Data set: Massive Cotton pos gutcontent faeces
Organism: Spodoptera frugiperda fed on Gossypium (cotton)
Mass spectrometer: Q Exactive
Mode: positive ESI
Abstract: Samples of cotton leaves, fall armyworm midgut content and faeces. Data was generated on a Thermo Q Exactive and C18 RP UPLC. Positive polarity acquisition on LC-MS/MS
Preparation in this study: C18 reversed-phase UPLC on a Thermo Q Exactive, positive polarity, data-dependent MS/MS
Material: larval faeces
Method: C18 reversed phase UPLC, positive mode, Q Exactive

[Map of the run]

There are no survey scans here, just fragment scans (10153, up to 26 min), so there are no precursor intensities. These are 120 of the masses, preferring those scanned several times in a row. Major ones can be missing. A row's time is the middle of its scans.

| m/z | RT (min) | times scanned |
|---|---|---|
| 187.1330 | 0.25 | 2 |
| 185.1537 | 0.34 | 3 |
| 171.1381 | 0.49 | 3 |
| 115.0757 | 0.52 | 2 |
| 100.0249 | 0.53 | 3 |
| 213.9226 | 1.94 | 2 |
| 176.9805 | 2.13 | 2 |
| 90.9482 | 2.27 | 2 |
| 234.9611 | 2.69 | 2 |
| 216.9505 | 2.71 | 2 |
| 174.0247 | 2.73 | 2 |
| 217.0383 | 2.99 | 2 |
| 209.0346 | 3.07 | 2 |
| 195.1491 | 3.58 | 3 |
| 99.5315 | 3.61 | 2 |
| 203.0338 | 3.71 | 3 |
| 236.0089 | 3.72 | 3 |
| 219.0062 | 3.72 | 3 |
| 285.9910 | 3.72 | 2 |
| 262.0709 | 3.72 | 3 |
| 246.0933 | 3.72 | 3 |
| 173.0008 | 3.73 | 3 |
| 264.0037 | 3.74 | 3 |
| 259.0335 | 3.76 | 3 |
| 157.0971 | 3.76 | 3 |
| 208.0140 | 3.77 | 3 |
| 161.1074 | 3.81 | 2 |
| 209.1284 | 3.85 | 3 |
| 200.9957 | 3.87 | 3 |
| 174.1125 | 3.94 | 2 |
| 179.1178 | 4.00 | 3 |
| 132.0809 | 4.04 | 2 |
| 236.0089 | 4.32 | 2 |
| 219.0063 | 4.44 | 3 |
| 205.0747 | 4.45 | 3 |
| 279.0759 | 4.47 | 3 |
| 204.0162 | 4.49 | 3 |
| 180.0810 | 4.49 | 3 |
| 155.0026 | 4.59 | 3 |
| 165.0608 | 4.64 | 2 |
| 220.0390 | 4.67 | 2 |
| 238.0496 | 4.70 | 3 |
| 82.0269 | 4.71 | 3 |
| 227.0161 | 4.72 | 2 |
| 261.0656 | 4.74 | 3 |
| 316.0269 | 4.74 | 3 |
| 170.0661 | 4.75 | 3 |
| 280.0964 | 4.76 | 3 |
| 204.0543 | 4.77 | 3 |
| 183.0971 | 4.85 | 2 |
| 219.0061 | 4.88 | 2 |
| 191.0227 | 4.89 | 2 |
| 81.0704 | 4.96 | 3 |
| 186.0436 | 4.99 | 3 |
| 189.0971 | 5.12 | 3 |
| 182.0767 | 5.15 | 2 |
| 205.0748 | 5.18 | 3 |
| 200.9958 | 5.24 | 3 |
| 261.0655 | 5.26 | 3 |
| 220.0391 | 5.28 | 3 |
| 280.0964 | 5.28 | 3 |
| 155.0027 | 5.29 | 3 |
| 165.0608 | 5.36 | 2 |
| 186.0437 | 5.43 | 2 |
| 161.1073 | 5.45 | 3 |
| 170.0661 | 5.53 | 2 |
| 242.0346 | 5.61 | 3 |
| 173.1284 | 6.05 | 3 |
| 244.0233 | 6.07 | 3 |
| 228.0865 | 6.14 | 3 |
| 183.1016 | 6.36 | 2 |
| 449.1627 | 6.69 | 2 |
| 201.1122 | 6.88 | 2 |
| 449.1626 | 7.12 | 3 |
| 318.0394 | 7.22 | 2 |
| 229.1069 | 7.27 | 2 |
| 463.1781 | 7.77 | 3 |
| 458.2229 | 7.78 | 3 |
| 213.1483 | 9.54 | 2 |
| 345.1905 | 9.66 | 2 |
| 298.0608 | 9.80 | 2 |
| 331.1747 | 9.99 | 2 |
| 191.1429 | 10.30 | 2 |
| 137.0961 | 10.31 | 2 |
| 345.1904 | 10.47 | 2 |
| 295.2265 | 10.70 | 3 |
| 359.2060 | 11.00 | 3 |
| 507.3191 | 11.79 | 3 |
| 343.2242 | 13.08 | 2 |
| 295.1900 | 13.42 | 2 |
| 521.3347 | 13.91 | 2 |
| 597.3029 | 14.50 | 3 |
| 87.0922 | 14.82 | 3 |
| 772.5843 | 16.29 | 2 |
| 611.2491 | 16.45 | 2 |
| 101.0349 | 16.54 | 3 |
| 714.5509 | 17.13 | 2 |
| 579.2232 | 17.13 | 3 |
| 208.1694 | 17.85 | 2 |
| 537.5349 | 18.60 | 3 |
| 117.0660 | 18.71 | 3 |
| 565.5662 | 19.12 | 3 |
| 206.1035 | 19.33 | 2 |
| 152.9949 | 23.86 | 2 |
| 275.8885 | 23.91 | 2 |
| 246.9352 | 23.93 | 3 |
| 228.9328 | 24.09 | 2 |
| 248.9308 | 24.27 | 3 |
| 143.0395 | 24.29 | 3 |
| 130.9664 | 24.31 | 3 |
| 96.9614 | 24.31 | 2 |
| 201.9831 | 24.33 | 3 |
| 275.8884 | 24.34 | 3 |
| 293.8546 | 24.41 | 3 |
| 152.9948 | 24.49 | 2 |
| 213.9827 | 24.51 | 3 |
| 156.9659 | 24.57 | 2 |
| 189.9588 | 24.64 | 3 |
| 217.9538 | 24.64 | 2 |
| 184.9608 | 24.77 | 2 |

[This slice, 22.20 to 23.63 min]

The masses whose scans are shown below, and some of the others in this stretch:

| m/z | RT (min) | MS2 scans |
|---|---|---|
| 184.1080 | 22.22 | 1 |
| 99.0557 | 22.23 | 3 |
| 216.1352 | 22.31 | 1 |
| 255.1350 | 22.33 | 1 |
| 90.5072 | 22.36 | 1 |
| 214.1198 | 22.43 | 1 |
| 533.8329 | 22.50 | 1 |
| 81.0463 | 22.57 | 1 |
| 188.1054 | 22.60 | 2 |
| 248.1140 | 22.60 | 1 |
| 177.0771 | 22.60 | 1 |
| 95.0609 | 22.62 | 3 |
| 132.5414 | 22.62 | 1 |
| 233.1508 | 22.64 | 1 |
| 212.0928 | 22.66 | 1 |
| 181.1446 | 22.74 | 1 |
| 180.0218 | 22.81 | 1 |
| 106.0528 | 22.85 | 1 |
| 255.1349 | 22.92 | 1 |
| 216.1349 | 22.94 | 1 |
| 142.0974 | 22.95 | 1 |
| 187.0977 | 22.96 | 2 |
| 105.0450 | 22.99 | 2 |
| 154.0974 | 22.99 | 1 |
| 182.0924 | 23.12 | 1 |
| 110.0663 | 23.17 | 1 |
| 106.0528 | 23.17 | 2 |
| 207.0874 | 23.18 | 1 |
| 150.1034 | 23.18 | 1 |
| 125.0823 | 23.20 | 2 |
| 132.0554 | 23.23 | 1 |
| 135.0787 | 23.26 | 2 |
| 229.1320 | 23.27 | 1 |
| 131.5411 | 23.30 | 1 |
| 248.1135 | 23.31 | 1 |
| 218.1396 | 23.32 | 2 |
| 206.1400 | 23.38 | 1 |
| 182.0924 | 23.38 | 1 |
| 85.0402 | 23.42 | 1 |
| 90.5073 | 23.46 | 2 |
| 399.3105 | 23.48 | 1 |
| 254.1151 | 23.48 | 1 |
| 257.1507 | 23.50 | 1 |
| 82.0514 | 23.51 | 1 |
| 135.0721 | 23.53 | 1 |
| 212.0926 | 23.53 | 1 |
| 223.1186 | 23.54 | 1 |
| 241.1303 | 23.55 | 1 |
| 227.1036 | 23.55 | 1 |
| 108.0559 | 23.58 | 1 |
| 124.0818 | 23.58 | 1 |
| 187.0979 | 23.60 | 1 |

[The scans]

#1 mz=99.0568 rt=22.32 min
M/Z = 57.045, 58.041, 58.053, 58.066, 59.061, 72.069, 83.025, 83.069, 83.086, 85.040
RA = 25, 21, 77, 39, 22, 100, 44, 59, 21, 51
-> Neutral losses: C2H2O to 57.045. Low-mass fragments fit 85.040 C3H5N2O+, 83.025 C3H3N2O+, 59.061 C2H7N2+, 57.045 C2H5N2+. No formula scored well. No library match.

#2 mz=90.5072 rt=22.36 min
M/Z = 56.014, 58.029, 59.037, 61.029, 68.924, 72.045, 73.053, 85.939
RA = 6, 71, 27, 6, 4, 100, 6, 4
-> No formula scored well. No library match.

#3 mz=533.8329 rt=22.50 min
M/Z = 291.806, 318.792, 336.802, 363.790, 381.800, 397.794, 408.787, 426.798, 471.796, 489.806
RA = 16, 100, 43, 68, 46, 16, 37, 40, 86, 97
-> Reads as inorganic or metal-containing ion. Confidence 0.80.

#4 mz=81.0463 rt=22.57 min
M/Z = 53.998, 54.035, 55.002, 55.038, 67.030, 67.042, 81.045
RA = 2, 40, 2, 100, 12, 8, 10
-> Neutral losses: HCN to 54.035. Ion C4H5N2+, likely [M+H]+ of C4H4N2; structure open. Much of the strong signal is not assigned to this ion.

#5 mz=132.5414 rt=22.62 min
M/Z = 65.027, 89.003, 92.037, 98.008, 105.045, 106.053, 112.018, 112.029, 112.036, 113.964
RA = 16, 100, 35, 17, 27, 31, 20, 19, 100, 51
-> No formula scored well. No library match.

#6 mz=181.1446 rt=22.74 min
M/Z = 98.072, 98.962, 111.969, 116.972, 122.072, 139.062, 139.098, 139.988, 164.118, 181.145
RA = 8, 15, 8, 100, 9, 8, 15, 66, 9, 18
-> Neutral losses: C3H6 to 139.098. Composition C9H17N4+; not identified further. This ion alone may not settle the call. Much of the strong signal is not assigned to this ion.

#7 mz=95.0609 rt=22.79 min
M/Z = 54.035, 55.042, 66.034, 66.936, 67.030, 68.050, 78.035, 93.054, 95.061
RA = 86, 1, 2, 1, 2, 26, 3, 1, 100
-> Neutral losses: HCN to 68.050. Low-mass fragments fit 68.050 C4H6N+, 54.035 C3H4N+. No formula scored well. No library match.

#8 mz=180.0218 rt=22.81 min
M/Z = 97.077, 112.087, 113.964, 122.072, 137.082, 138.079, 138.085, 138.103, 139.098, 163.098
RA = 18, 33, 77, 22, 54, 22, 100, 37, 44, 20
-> No formula scored well. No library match.

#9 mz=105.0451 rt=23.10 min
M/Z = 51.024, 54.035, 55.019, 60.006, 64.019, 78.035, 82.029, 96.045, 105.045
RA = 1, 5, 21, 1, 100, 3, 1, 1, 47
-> Best ion formula, uncertain: C6H5N2+. May be an in-source fragment. Confidence 0.89.

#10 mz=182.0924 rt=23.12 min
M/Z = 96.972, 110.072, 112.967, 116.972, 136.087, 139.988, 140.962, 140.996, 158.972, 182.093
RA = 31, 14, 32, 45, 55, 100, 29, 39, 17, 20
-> Neutral losses: CH2O2 to 136.087. Best ion formula, uncertain: C8H12N3O2+. This spectrum alone may not be enough to confirm it. Much of the strong signal is not assigned to this ion.

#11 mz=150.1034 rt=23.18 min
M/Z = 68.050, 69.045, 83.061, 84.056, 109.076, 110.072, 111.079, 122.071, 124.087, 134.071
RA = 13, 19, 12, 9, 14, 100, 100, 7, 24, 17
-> Low-mass fragments fit 134.071 C7H8N3+, 124.087 C6H10N3+, 110.072 C5H8N3+, 109.076 C6H9N2+, 69.045 C3H5N2+. Possible markers: 110.072 (histidine immonium). No formula scored well. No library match.

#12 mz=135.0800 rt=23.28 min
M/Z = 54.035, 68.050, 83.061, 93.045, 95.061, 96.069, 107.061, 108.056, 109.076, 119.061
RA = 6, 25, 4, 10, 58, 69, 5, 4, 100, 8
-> Low-mass fragments fit 119.061 C7H7N2+, 107.061 C6H7N2+, 95.061 C5H7N2+, 93.045 C5H5N2+, 68.050 C4H6N+. No formula scored well. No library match.

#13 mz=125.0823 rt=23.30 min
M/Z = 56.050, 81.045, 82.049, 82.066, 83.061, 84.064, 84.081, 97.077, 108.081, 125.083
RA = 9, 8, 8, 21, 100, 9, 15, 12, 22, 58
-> Tentative formulas, best first: C5H9N4+, score 0.61. The first would be C5H8N4 as [M+H]+. Assuming C5H9N4+: assigned ions: 83.061 C4H7N2+, 56.050 C3H6N+. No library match.

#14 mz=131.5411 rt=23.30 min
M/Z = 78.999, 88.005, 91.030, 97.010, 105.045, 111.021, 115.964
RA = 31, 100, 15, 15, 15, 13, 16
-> No formula scored well. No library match.

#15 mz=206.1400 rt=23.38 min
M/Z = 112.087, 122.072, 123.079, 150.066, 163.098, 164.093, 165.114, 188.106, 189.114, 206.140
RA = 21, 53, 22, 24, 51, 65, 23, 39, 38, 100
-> Neutral losses: NH3 to 189.114, C3H6 to 164.093. Best ion formula, uncertain: C10H16N5+. This scan alone may not settle the call. Confidence 0.80.

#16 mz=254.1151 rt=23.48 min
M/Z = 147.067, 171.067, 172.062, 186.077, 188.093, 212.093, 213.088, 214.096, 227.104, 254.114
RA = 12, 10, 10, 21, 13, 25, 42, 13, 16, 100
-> Neutral losses: HCN to 227.104. Low-mass fragments fit 171.067 C9H7N4+, 147.067 C7H7N4+. No formula scored well. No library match.

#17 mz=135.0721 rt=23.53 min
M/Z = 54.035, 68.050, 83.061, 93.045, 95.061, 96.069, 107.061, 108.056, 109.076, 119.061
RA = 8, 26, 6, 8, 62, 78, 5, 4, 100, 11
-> No formula scored well. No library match.

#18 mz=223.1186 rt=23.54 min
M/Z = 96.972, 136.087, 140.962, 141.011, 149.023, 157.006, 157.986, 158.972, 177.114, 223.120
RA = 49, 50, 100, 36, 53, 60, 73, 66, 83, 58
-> Neutral losses: CH2O2 to 177.114. Low-mass fragments fit 136.087 C7H10N3+. No formula scored well. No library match.

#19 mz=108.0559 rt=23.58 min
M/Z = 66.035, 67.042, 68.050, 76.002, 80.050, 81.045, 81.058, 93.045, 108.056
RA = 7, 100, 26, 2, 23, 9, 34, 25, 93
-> Ion C5H6N3+, likely [M+H]+ of C5H5N3; structure open. Confidence 0.78.

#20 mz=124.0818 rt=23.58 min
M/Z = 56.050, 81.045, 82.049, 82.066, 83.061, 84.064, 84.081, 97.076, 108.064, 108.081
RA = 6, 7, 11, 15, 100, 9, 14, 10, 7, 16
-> No formula scored well. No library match.

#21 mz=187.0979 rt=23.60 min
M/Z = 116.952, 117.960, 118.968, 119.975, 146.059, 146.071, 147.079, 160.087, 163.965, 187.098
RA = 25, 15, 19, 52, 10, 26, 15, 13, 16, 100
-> Neutral losses: HCN to 160.087. Fragments: 160.087 C9H10N3+, 146.071 C8H8N3+. Best ion formula, uncertain: C10H11N4+.

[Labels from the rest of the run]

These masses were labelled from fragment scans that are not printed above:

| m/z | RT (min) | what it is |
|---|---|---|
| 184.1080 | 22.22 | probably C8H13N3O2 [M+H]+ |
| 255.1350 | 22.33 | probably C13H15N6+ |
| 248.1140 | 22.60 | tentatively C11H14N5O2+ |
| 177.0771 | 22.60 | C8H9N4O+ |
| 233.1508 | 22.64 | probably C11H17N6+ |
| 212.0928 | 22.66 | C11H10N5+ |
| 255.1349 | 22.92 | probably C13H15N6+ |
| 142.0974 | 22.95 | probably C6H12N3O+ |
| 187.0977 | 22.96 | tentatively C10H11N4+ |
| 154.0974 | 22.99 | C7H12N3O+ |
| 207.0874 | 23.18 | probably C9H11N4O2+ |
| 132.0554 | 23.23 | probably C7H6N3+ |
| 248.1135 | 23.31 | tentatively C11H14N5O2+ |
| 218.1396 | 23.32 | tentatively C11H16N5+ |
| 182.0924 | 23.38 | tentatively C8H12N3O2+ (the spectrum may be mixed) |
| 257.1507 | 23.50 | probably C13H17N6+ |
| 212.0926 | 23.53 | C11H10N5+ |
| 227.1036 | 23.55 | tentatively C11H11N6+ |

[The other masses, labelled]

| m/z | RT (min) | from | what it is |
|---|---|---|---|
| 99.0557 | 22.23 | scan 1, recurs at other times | unknown (perhaps background, or a peak's tail) |
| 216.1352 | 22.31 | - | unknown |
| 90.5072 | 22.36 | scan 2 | unknown |
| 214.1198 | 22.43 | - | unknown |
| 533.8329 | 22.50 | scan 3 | probably an inorganic or metal-containing ion |
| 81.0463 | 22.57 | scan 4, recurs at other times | probably C4H4N2 [M+H]+ (the spectrum may be mixed) (perhaps background, or a peak's tail) |
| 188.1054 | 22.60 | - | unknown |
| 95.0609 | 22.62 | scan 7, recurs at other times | unknown (perhaps background, or a peak's tail) |
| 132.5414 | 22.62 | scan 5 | unknown |
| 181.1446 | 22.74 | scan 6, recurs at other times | probably C9H17N4+ (the spectrum may be mixed) (perhaps background, or a peak's tail) |
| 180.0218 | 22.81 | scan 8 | unknown |
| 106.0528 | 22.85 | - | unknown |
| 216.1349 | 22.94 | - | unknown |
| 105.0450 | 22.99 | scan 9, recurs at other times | tentatively C6H5N2+ (perhaps background, or a peak's tail) |
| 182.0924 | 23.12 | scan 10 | tentatively C8H12N3O2+ (the spectrum may be mixed) |
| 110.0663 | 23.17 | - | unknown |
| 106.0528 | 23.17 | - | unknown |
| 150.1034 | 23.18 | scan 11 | unknown |
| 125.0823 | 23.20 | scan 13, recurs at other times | unknown (perhaps background, or a peak's tail) |
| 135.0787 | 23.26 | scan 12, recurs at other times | unknown (perhaps background, or a peak's tail) |
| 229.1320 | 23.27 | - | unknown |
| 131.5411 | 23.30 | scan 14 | unknown |
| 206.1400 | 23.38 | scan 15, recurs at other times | tentatively C10H16N5+ (perhaps background, or a peak's tail) |
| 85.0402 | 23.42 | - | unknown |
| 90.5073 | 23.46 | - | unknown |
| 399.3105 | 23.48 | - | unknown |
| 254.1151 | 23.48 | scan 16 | unknown |
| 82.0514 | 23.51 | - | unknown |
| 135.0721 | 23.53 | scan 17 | unknown |
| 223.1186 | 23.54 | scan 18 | unknown |
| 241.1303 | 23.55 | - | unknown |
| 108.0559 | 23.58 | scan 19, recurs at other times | probably C5H5N3 [M+H]+ (perhaps background, or a peak's tail) |
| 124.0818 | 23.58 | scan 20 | unknown |
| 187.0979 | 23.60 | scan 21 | tentatively C10H11N4+ |